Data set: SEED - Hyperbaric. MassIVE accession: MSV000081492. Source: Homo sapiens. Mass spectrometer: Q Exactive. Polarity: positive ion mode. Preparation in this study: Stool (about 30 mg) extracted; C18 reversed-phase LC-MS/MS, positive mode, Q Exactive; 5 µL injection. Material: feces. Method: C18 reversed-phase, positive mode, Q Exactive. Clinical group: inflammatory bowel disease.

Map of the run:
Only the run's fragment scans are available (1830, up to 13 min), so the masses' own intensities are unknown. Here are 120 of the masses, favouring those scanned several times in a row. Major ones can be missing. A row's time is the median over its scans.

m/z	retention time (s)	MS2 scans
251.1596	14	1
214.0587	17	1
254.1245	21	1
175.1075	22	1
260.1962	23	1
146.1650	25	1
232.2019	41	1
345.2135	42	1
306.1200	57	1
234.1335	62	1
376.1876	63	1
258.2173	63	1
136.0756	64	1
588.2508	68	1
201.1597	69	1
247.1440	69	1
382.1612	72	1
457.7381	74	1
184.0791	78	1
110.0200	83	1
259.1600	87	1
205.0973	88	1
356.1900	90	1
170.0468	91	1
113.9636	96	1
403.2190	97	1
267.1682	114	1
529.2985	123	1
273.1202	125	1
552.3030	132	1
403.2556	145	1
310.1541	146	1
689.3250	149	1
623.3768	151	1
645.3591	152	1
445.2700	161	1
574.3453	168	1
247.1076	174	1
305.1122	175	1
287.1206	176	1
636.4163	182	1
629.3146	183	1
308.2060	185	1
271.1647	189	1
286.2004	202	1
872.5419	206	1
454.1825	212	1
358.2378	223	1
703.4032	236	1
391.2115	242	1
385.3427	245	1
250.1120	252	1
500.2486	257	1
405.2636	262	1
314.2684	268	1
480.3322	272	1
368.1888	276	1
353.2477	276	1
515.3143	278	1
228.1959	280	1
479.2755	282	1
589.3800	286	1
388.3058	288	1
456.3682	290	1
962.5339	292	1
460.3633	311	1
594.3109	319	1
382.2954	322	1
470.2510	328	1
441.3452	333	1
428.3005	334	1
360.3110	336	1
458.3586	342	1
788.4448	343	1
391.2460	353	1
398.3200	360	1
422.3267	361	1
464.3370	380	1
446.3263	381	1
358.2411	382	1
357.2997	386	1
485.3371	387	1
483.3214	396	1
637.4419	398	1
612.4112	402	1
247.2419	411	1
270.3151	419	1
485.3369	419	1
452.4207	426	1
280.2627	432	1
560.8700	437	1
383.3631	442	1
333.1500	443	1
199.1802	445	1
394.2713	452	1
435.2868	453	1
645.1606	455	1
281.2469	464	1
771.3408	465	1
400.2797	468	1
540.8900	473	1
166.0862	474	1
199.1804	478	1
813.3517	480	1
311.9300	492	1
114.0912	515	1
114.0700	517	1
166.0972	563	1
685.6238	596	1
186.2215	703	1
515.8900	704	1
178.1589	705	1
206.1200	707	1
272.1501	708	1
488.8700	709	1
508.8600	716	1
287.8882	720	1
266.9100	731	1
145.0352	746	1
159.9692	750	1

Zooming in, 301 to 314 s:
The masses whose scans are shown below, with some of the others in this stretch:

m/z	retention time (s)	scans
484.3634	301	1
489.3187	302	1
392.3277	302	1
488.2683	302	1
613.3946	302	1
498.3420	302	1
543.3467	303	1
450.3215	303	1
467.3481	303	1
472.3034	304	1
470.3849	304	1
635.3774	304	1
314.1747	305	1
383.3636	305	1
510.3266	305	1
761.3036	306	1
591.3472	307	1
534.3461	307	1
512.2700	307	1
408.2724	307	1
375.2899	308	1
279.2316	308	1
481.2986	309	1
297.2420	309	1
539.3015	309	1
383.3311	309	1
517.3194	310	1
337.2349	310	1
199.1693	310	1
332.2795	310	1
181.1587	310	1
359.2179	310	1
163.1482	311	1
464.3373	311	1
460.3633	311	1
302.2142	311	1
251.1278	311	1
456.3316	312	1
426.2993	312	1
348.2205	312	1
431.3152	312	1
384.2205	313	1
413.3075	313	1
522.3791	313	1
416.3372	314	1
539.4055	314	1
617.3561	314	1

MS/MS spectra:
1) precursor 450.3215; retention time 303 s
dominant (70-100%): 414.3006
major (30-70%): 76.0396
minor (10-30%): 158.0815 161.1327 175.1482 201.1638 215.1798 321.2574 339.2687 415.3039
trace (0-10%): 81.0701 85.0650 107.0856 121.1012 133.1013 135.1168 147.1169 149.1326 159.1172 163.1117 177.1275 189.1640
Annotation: [M+H]+, C26H43NO5, CC(CCC(=O)NCC(=O)O)C1CCC2C3C(O)CC4CC(O)CCC4(C)C3CCC12C, Glycoursodeoxycholic acid [level 2] Could also be glycodeoxycholic acid (CC(CCC(=O)NCC(=O)O)C1CCC2C3CCC4CC(O)CCC4(C)C3CC(O)C12C). (Steroids and steroid derivatives).
Peak formulas, by exact mass: 76.0396 C2H6NO2+ | 81.0701 C6H9+ | 85.0650 C5H9O+ | 107.0856 C8H11+ | 121.1012 C9H13+ | 133.1013 C10H13+ | 135.1168 C10H15+ | 147.1169 C11H15+ | 149.1326 C11H17+ | 158.0815 C7H12NO3+ | 159.1172 C12H15+ | 161.1327 C12H17+ | 163.1117 C11H15O+ | 175.1482 C13H19+ | 177.1275 C12H17O+ | 189.1640 C14H21+ | 201.1638 C15H21+ | 215.1798 C16H23+ | 321.2574 C24H33+ | 339.2687 C24H35O+ | 414.3006 C26H40NO3+

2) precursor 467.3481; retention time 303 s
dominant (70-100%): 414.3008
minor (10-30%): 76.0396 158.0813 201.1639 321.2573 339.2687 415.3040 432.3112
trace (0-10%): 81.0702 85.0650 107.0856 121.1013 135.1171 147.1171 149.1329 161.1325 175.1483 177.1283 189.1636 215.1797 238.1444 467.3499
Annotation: Appears at about the same time as scan 1, and together they fit one molecule, C26H43NO5, as [M+H]+ there and [M+NH4]+ here. C26H43NO5, [M+NH4]+: Glycoursodeoxycholic acid or an isomer (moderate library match). CC(CCC(=O)NCC(=O)O)C1CCC2C3C(O)CC4CC(O)CCC4(C)C3CCC12C. Belongs to Lipids and lipid-like molecules / Steroids and steroid derivatives.
Peak formulas, by exact mass: 76.0396 C2H6NO2+ | 81.0702 C6H9+ | 147.1171 C11H15+ | 149.1329 C11H17+ | 158.0813 C7H12NO3+ | 161.1325 C12H17+ | 175.1483 C13H19+ | 177.1283 C12H17O+ | 189.1636 C14H21+ | 201.1639 C15H21+ | 215.1797 C16H23+ | 321.2573 C24H33+ | 339.2687 C24H35O+ | 414.3008 C26H40NO3+ | 432.3112 C26H42NO4+ | 467.3499 precursor

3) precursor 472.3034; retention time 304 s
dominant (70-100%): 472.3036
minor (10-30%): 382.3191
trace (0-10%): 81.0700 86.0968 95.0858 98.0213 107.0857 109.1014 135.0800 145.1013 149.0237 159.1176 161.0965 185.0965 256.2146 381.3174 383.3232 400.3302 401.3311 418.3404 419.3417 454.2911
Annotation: Elutes with scan 1, and together they fit one molecule, C26H43NO5, as [M+H]+ there and [M+Na]+ here. So this ion is probably C26H43NNaO5+.

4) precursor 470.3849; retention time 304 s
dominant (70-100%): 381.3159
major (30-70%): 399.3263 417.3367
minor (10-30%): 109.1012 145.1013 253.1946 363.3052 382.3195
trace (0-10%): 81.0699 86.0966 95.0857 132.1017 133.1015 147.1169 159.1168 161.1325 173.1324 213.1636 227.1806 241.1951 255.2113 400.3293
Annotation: Likely formula C27H48O5 ([M+NH4]+, ion C27H52NO5+). (p = 0.99). Likely class: Steroids and steroid derivatives.
Structure candidates for C27H48O5 [M+NH4]+, most likely first: 5beta-Bufol, CC(CCCC(C)(O)CO)C1CCC2C3C(O)CC4CC(O)CCC4(C)C3CC(O)C12C 0.14 | 5b-Cholestane-3a,7a,12a,24,25-pentol, CC(CCC(O)C(C)(C)O)C1CCC2C3C(O)CC4CC(O)CCC4(C)C3CC(O)C12C 0.08 | 5b-Cholestane-3a,7a,12a,23R,25-pentol, CC(CC(O)CC(C)(C)O)C1CCC2C3C(O)CC4CC(O)CCC4(C)C3CC(O)C12C 0.05 | 5beta-cholestane-3alpha,7alpha,12alpha,24,26-pentol, CC(CO)C(O)CCC(C)C1CCC2C3C(O)CC4CC(O)CCC4(C)C3CC(O)C12C 0.04 | other 0.69
Peak formulas, by exact mass: 81.0699 C6H9+ | 95.0857 C7H11+ | 109.1012 C8H13+ | 133.1015 C10H13+ | 145.1013 C11H13+ | 147.1169 C11H15+ | 159.1168 C12H15+ | 161.1325 C12H17+ | 173.1324 C13H17+ | 213.1636 C16H21+ | 241.1951 C18H25+ | 253.1946 C19H25+ | 255.2113 C19H27+ | 381.3159 C27H41O+ | 399.3263 C27H43O2+ | 417.3367 C27H45O3+

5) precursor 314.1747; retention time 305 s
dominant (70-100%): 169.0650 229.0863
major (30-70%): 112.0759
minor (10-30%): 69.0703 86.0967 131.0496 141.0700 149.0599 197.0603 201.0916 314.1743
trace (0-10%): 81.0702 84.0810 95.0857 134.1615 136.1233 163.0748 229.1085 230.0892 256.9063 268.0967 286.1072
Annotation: Ion formula C19H24NO3+; adduct and structure open. (p = 1.00). Likely class: Phenols.
Peak formulas, by exact mass: 69.0703 C5H9+ | 81.0702 C6H9+ | 84.0810 C5H10N+ | 86.0967 C5H12N+ | 112.0759 C6H10NO+ | 131.0496 C9H7O+ | 141.0700 C11H9+ | 149.0599 C9H9O2+ | 163.0748 C10H11O2+ | 169.0650 C12H9O+ | 197.0603 C13H9O2+ | 201.0916 C13H13O2+ | 229.0863 C14H13O3+ | 314.1743 precursor

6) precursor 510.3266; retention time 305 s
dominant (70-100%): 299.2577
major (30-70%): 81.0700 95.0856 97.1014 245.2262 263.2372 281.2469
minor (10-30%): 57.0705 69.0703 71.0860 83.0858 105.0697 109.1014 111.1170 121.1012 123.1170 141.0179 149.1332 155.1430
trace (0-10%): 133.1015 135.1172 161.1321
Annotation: Likely formula C24H44O10 ([M+NH4]+, ion C24H48NO10+). (p = 0.91).
Peak formulas, by exact mass: 57.0705 C4H9+ | 69.0703 C5H9+ | 71.0860 C5H11+ | 81.0700 C6H9+ | 83.0858 C6H11+ | 95.0856 C7H11+ | 97.1014 C7H13+ | 105.0697 C8H9+ | 109.1014 C8H13+ | 111.1170 C8H15+ | 121.1012 C9H13+ | 123.1170 C9H15+ | 133.1015 C10H13+ | 135.1172 C10H15+ | 141.0179 C6H5O4+ | 149.1332 C11H17+ | 155.1430 C10H19O+ | 161.1321 C12H17+ | 245.2262 C18H29+ | 263.2372 C18H31O+ | 281.2469 C18H33O2+ | 299.2577 C18H35O3+

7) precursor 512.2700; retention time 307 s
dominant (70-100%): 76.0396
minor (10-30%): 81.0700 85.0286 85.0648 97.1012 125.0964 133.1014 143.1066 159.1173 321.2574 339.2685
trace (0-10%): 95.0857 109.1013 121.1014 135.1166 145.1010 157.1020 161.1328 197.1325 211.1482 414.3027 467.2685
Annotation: Best ion formula, uncertain: C26H42NO7S+. (p = 0.72). Likely class: Steroids and steroid derivatives.
Structure candidates, most likely first: CC(CCC(=O)NCC(=O)O)C1CCC2C3CC=C4CC(OS(=O)(=O)O)CCC4(C)C3CCC12C as [M+H]+ 0.27 | CC(CCC(=O)NCC(=O)O)C1CCC2C3C(O)CC4CC(OS(=O)(=O)O)CCC4(C)C3CCC12C as [M+H-H2O]+ 0.05 | other 0.68
Peak formulas, by exact mass: 76.0396 C2H6NO2+ | 81.0700 C6H9+ | 85.0286 C4H5O2+ | 85.0648 C5H9O+ | 95.0857 C7H11+ | 97.1012 C7H13+ | 109.1013 C8H13+ | 121.1014 C9H13+ | 125.0964 C8H13O+ | 133.1014 C10H13+ | 135.1166 C10H15+ | 143.1066 C8H15O2+ | 145.1010 C11H13+ | 157.1020 C12H13+ | 159.1173 C12H15+ | 161.1328 C12H17+ | 197.1325 C15H17+ | 211.1482 C16H19+ | 321.2574 C24H33+ | 339.2685 C24H35O+

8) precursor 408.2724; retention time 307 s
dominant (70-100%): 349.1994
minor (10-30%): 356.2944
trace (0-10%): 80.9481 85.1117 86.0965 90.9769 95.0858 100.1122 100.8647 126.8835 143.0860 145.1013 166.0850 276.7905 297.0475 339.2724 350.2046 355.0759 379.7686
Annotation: Ion formula C21H39NNaO5+; adduct and structure open. This ion alone may not settle the call. (p = 0.95).
Peak formulas, by exact mass: 86.0965 C5H12N+ | 95.0858 C7H11+ | 100.1122 C6H14N+ | 143.0860 C11H11+ | 349.1994 C18H30NaO5+

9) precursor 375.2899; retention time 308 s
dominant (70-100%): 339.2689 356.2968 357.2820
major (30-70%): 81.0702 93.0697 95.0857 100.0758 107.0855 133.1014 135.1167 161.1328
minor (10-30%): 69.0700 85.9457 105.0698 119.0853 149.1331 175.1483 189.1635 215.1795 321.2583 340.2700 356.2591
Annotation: Ion formula C24H39O3+; adduct and structure open. (p = 0.99). Likely class: Steroids and steroid derivatives.
Peak formulas, by exact mass: 69.0700 C5H9+ | 81.0702 C6H9+ | 93.0697 C7H9+ | 95.0857 C7H11+ | 105.0698 C8H9+ | 107.0855 C8H11+ | 119.0853 C9H11+ | 133.1014 C10H13+ | 135.1167 C10H15+ | 149.1331 C11H17+ | 161.1328 C12H17+ | 175.1483 C13H19+ | 189.1635 C14H21+ | 215.1795 C16H23+ | 321.2583 C24H33+ | 339.2689 C24H35O+

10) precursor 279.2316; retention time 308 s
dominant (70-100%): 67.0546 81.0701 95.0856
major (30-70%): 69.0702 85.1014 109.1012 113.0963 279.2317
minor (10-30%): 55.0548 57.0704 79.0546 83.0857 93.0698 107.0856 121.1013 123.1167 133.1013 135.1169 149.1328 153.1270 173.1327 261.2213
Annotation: Ion formula C18H31O2+; adduct and structure open. (p = 1.00). Likely class: Fatty Acyls.
Peak formulas, by exact mass: 55.0548 C4H7+ | 57.0704 C4H9+ | 67.0546 C5H7+ | 69.0702 C5H9+ | 79.0546 C6H7+ | 81.0701 C6H9+ | 83.0857 C6H11+ | 85.1014 C6H13+ | 93.0698 C7H9+ | 95.0856 C7H11+ | 107.0856 C8H11+ | 109.1012 C8H13+ | 113.0963 C7H13O+ | 121.1013 C9H13+ | 123.1167 C9H15+ | 133.1013 C10H13+ | 135.1169 C10H15+ | 149.1328 C11H17+ | 153.1270 C10H17O+ | 261.2213 C18H29O+ | 279.2317 precursor

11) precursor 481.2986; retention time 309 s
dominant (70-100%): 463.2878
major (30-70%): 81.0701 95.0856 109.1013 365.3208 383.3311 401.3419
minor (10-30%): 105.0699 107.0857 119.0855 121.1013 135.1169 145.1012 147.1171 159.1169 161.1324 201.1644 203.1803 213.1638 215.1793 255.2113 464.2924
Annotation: Likely formula C27H48O7S ([M+H-2H2O]+, ion C27H45O5S+). (p = 0.93). Likely class: Steroids and steroid derivatives.
Structure candidates for C27H48O7S [M+H-2H2O]+, most likely first: CC(CCCC(C)C1CCC2C3C(O)CC4CC(O)CCC4(C)C3CC(O)C12C)COS(=O)(=O)O (in silico) 0.10 | other 0.90
Peak formulas, by exact mass: 81.0701 C6H9+ | 95.0856 C7H11+ | 105.0699 C8H9+ | 107.0857 C8H11+ | 109.1013 C8H13+ | 119.0855 C9H11+ | 121.1013 C9H13+ | 135.1169 C10H15+ | 145.1012 C11H13+ | 147.1171 C11H15+ | 159.1169 C12H15+ | 161.1324 C12H17+ | 201.1644 C15H21+ | 203.1803 C15H23+ | 213.1638 C16H21+ | 215.1793 C16H23+ | 255.2113 C19H27+ | 383.3311 C27H43O+ | 401.3419 C27H45O2+ | 463.2878 C27H43O4S+

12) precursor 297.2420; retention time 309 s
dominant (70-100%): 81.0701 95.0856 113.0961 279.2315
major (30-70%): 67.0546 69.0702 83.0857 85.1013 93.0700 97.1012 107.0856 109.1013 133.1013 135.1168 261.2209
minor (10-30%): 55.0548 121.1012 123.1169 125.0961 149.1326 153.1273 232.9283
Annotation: Ion formula C18H33O3+; adduct and structure open. (p = 1.00).
Peak formulas, by exact mass: 55.0548 C4H7+ | 67.0546 C5H7+ | 69.0702 C5H9+ | 81.0701 C6H9+ | 83.0857 C6H11+ | 85.1013 C6H13+ | 93.0700 C7H9+ | 95.0856 C7H11+ | 97.1012 C7H13+ | 107.0856 C8H11+ | 109.1013 C8H13+ | 113.0961 C7H13O+ | 121.1012 C9H13+ | 123.1169 C9H15+ | 125.0961 C8H13O+ | 133.1013 C10H13+ | 135.1168 C10H15+ | 149.1326 C11H17+ | 153.1273 C10H17O+ | 261.2209 C18H29O+ | 279.2315 C18H31O2+

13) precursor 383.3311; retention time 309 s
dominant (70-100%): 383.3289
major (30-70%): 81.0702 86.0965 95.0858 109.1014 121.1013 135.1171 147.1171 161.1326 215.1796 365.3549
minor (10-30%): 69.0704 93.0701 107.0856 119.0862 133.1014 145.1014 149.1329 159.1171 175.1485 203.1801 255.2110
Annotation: Small ions: 161.1326 C12H17+, 159.1171 C12H15+, 149.1329 C11H17+, 147.1171 C11H15+, 145.1014 C11H13+, 135.1171 C10H15+, 133.1014 C10H13+, 121.1013 C9H13+, 119.0862 C9H11+, 109.1014 C8H13+, 107.0856 C8H11+, 95.0858 C7H11+, 93.0701 C7H9+, 86.0965 C5H12N+, 81.0702 C6H9+, 69.0704 C5H9+. Commonly read as 86.0965 (leucine or isoleucine immonium), though other structures fit. Formula: undetermined. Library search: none.

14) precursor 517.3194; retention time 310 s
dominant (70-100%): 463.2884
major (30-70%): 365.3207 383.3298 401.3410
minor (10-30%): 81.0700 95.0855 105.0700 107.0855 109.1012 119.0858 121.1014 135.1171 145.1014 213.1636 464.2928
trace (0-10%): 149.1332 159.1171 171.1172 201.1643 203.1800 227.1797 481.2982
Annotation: Appears at about the same time as scan 11, and the two masses fit one molecule, C27H48O7S, as [M+H-2H2O]+ there and [M+H]+ here. That would make the ion C27H49O7S+.
Structure candidates for C27H48O7S [M+H]+, most likely first: CC(CCCC(C)C1CCC2C3C(O)CC4CC(O)CCC4(C)C3CC(O)C12C)COS(=O)(=O)O (in silico) 0.13 | other 0.87
Peak formulas, by exact mass: 81.0700 C6H9+ | 95.0855 C7H11+ | 105.0700 C8H9+ | 107.0855 C8H11+ | 109.1012 C8H13+ | 119.0858 C9H11+ | 121.1014 C9H13+ | 135.1171 C10H15+ | 145.1014 C11H13+ | 149.1332 C11H17+ | 159.1171 C12H15+ | 171.1172 C13H15+ | 201.1643 C15H21+ | 203.1800 C15H23+ | 213.1636 C16H21+ | 227.1797 C17H23+ | 463.2884 C27H43O4S+ | 481.2982 C27H45O5S+

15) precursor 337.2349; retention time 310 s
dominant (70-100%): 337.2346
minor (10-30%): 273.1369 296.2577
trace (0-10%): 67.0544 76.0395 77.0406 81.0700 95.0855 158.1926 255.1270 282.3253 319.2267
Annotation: Best ion formula, uncertain: C18H34NaO4+. This ion alone may not settle the call.

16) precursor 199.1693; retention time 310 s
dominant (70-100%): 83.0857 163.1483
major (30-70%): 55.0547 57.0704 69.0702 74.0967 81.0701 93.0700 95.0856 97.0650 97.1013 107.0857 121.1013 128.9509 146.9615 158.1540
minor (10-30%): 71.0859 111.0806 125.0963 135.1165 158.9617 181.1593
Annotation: Ion formula C12H23O2+; adduct and structure open. (p = 1.00).
Structure candidates, most likely first: 5-Dodecanolide, CCCCCCCC1CCCC(=O)O1 as [M+H]+ 0.09 | 3-hydroxylauric acid, CCCCCCCCCC(O)CC(=O)O as [M+H-H2O]+ 0.06 | 12-Hydroxy lauric acid, O=C(O)CCCCCCCCCCCO as [M+H-H2O]+ 0.04 | other 0.81
Peak formulas, by exact mass: 55.0547 C4H7+ | 57.0704 C4H9+ | 69.0702 C5H9+ | 71.0859 C5H11+ | 81.0701 C6H9+ | 83.0857 C6H11+ | 93.0700 C7H9+ | 95.0856 C7H11+ | 97.0650 C6H9O+ | 97.1013 C7H13+ | 107.0857 C8H11+ | 111.0806 C7H11O+ | 121.1013 C9H13+ | 125.0963 C8H13O+ | 135.1165 C10H15+ | 163.1483 C12H19+ | 181.1593 C12H21O+

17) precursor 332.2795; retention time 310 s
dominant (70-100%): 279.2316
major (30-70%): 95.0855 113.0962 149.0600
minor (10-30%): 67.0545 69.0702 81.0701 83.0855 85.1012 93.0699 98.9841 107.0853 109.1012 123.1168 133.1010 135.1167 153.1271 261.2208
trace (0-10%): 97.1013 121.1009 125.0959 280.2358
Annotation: Likely formula C18H34O4 ([M+NH4]+, ion C18H38NO4+). (p = 0.94).
Peak formulas, by exact mass: 67.0545 C5H7+ | 69.0702 C5H9+ | 81.0701 C6H9+ | 83.0855 C6H11+ | 85.1012 C6H13+ | 93.0699 C7H9+ | 95.0855 C7H11+ | 97.1013 C7H13+ | 107.0853 C8H11+ | 109.1012 C8H13+ | 113.0962 C7H13O+ | 121.1009 C9H13+ | 123.1168 C9H15+ | 125.0959 C8H13O+ | 133.1010 C10H13+ | 135.1167 C10H15+ | 153.1271 C10H17O+ | 261.2208 C18H29O+ | 279.2316 C18H31O2+

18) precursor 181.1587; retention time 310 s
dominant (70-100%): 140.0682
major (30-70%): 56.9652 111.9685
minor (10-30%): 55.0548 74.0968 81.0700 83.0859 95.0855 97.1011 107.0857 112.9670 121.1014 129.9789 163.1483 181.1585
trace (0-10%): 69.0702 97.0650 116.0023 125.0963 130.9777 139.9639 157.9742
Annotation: Ion formula C12H21O+; adduct and structure open. Much of the strong signal is not assigned to this ion.

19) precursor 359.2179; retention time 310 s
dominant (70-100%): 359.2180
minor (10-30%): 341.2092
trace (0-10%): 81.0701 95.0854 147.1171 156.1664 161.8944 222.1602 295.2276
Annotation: Appears at about the same time as scan 17, and together they fit one molecule, C18H34O4, as [M+NH4]+ there and [M+2Na-H]+ here. Going by this scan only: Small ions: 147.1171 C11H15+, 95.0854 C7H11+, 81.0701 C6H9+. Tentative formulas, best first: C20H32NaO4+, score 0.14. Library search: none.

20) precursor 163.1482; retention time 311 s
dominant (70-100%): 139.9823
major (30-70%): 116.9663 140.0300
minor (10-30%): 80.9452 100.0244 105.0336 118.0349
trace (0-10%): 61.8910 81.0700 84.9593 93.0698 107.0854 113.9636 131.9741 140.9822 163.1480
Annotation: Ion formula C12H19+; adduct and structure open. Possibly formed in the source. Much of the strong signal is not assigned to this ion.

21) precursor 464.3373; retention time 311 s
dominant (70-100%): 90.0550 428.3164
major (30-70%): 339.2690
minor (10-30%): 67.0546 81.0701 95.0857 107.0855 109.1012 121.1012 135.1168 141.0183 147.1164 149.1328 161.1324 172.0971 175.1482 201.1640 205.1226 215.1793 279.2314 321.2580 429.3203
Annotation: [M+H]+ of C27H45NO5; probably Ala-DCA, CC(NC(=O)CCC(C)C1CCC2C3CCC4CC(O)CCC4(C)C3CC(O)C12C)C(=O)O or a near isomer. (p = 0.86). Likely class: Steroids and steroid derivatives.
Peak formulas, by exact mass: 67.0546 C5H7+ | 81.0701 C6H9+ | 90.0550 C3H8NO2+ | 95.0857 C7H11+ | 107.0855 C8H11+ | 109.1012 C8H13+ | 121.1012 C9H13+ | 135.1168 C10H15+ | 141.0183 C6H5O4+ | 147.1164 C11H15+ | 149.1328 C11H17+ | 161.1324 C12H17+ | 172.0971 C8H14NO3+ | 175.1482 C13H19+ | 201.1640 C15H21+ | 205.1226 C13H17O2+ | 215.1793 C16H23+ | 279.2314 C18H31O2+ | 321.2580 C24H33+ | 339.2690 C24H35O+ | 428.3164 C27H42NO3+

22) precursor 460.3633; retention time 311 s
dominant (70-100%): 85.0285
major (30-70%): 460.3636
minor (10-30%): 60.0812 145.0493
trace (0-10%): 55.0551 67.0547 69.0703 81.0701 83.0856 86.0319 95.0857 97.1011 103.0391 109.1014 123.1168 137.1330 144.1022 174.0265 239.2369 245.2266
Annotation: Fragments are those of a acylcarnitine. Mass fits CAR 18:0;O2, C25H49NO6, as [M+H]+.
Peak formulas, by exact mass: 60.0812 C3H10N+ | 81.0701 C6H9+ | 85.0285 C4H5O2+ | 95.0857 C7H11+ | 109.1014 C8H13+ | 145.0493 C6H9O4+ | 460.3636 precursor

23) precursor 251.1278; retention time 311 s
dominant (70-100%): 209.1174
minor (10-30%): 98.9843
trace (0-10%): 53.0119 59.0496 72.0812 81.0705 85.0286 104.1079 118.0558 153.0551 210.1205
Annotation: Ion formula C14H19O4+; adduct and structure open. (p = 1.00).
Structure candidates, most likely first: CCCCCc1oc(CCC(=O)O)c(C(=O)O)c1C as [M+H-H2O]+ 0.12 | (7-methoxy-2,2-dimethyl-3,4-dihydrochromen-6-yl) acetate, COc1cc2c(cc1OC(C)=O)CCC(C)(C)O2 as [M+H]+ 0.10 | other 0.78
Peak formulas, by exact mass: 59.0496 C3H7O+ | 153.0551 C8H9O3+ | 209.1174 C12H17O3+

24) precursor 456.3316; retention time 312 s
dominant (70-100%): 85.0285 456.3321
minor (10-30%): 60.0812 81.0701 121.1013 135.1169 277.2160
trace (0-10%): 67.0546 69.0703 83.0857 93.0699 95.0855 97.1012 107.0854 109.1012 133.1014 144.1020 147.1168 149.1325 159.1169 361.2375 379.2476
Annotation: CAR 18:2;O2, C25H45NO6, [M+H]+; acylcarnitine by its class-specific fragments.
Peak formulas, by exact mass: 60.0812 C3H10N+ | 67.0546 C5H7+ | 69.0703 C5H9+ | 81.0701 C6H9+ | 83.0857 C6H11+ | 85.0285 C4H5O2+ | 93.0699 C7H9+ | 95.0855 C7H11+ | 97.1012 C7H13+ | 107.0854 C8H11+ | 109.1012 C8H13+ | 121.1013 C9H13+ | 133.1014 C10H13+ | 135.1169 C10H15+ | 144.1020 C7H14NO2+ | 147.1168 C11H15+ | 149.1325 C11H17+ | 159.1169 C12H15+ | 277.2160 C18H29O2+ | 361.2375 C22H33O4+ | 379.2476 C22H35O5+ | 456.3321 precursor

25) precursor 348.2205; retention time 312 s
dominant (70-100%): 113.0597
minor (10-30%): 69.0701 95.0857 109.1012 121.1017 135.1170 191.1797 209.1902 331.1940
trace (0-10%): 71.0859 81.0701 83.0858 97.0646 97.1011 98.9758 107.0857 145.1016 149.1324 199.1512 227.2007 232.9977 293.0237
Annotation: Best ion formula, uncertain: C17H34NO4S+. (p = 0.51).
Peak formulas, by exact mass: 69.0701 C5H9+ | 81.0701 C6H9+ | 95.0857 C7H11+ | 97.1011 C7H13+ | 107.0857 C8H11+ | 109.1012 C8H13+ | 113.0597 C6H9O2+ | 121.1017 C9H13+ | 135.1170 C10H15+ | 149.1324 C11H17+ | 191.1797 C14H23+ | 199.1512 C12H23S+ | 209.1902 C14H25O+ | 331.1940 C17H31O4S+

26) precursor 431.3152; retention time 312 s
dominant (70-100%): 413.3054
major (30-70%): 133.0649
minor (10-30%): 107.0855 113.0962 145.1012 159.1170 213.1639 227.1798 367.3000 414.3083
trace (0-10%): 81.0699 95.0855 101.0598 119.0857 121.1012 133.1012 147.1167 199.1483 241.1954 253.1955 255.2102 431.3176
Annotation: Ion formula C27H43O4+; adduct and structure open. (p = 1.00). Likely class: Steroids and steroid derivatives.
Peak formulas, by exact mass: 81.0699 C6H9+ | 95.0855 C7H11+ | 101.0598 C5H9O2+ | 107.0855 C8H11+ | 113.0962 C7H13O+ | 119.0857 C9H11+ | 121.1012 C9H13+ | 133.0649 C9H9O+ | 133.1012 C10H13+ | 145.1012 C11H13+ | 147.1167 C11H15+ | 159.1170 C12H15+ | 199.1483 C15H19+ | 213.1639 C16H21+ | 227.1798 C17H23+ | 241.1954 C18H25+ | 253.1955 C19H25+ | 255.2102 C19H27+ | 367.3000 C26H39O+ | 413.3054 C27H41O3+ | 431.3176 precursor

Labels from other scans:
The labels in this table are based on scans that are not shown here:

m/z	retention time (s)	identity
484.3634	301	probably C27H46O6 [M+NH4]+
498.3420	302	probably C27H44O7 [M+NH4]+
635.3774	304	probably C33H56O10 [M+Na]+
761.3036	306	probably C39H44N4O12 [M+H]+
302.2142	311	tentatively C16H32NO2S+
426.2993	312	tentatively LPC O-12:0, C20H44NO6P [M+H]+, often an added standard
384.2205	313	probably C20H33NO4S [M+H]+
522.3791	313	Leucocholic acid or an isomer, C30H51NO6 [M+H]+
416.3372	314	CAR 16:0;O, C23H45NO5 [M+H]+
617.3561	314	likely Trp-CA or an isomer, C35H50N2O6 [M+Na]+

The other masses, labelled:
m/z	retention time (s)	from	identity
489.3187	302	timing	probably [M+Na]+ of the molecule that gives 484.3634 (C27H46O6)
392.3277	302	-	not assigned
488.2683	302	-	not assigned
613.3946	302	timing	probably [M+H]+ of the molecule that gives 635.3774 (C33H56O10)
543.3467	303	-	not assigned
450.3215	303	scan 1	putatively Glycoursodeoxycholic acid or an isomer, C26H43NO5 [M+H]+
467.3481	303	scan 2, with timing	probably [M+NH4]+ of the molecule that gives 450.3215 (putatively Glycoursodeoxycholic acid or an isomer)
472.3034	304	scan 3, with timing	probably [M+Na]+ of the molecule that gives 450.3215 (putatively Glycoursodeoxycholic acid or an isomer)
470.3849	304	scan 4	probably C27H48O5 [M+NH4]+
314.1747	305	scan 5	C19H24NO3+
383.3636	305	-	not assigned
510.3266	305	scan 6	probably C24H44O10 [M+NH4]+
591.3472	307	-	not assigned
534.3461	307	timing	probably [M+NH4]+ of the molecule that gives 517.3194 (C27H48O7S)
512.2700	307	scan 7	tentatively C26H42NO7S+
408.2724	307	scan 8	probably C21H39NNaO5+
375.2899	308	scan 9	C24H39O3+
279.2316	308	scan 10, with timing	probably [M+H-2H2O]+ of the molecule that gives 332.2795 (C18H34O4)
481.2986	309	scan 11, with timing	probably [M+H-2H2O]+ of the molecule that gives 517.3194 (C27H48O7S)
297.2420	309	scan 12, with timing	probably [M+H-H2O]+ of the molecule that gives 332.2795 (C18H34O4)
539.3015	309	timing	probably [M+Na]+ of the molecule that gives 517.3194 (C27H48O7S)
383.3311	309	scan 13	not assigned
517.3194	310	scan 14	probably C27H48O7S [M+H]+
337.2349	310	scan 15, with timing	probably [M+Na]+ of the molecule that gives 332.2795 (C18H34O4)
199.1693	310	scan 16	C12H23O2+
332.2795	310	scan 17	probably C18H34O4 [M+NH4]+
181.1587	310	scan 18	probably C12H21O+ (the spectrum may be mixed)
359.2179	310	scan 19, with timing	probably [M+2Na-H]+ of the molecule that gives 332.2795 (C18H34O4)
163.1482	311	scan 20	probably C12H19+ (the spectrum may be mixed)
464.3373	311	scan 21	likely Ala-DCA or an isomer, C27H45NO5 [M+H]+
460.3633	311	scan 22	CAR 18:0;O2, C25H49NO6 [M+H]+
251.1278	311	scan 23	C14H19O4+
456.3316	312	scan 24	CAR 18:2;O2, C25H45NO6 [M+H]+
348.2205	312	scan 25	tentatively C17H34NO4S+
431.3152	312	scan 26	C27H43O4+
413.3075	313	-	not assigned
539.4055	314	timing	probably [M+NH4]+ of the molecule that gives 522.3791 (Leucocholic acid or an isomer)

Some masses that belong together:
- At 301 s, 2 masses probably come from one molecule, C27H46O6: 484.3634 [M+NH4]+ and 489.3187 [M+Na]+.
- At 303 s, 3 masses probably come from one molecule, putatively Glycoursodeoxycholic acid or an isomer (C26H43NO5): 450.3215 [M+H]+, 472.3034 [M+Na]+ and 467.3481 [M+NH4]+.
- At 304 s, 2 masses probably come from one molecule, C33H56O10: 635.3774 [M+Na]+ and 613.3946 [M+H]+.
- At 310 s, 4 masses probably come from one molecule, C27H48O7S: 517.3194 [M+H]+, 539.3015 [M+Na]+, 534.3461 [M+NH4]+ and 481.2986 [M+H-2H2O]+.
- At 310 s, 5 masses probably come from one molecule, C18H34O4: 332.2795 [M+NH4]+, 337.2349 [M+Na]+, 297.2420 [M+H-H2O]+, 279.2316 [M+H-2H2O]+ and 359.2179 [M+2Na-H]+.
- At 313 s, 2 masses probably come from one molecule, Leucocholic acid or an isomer (C30H51NO6): 522.3791 [M+H]+ and 539.4055 [M+NH4]+.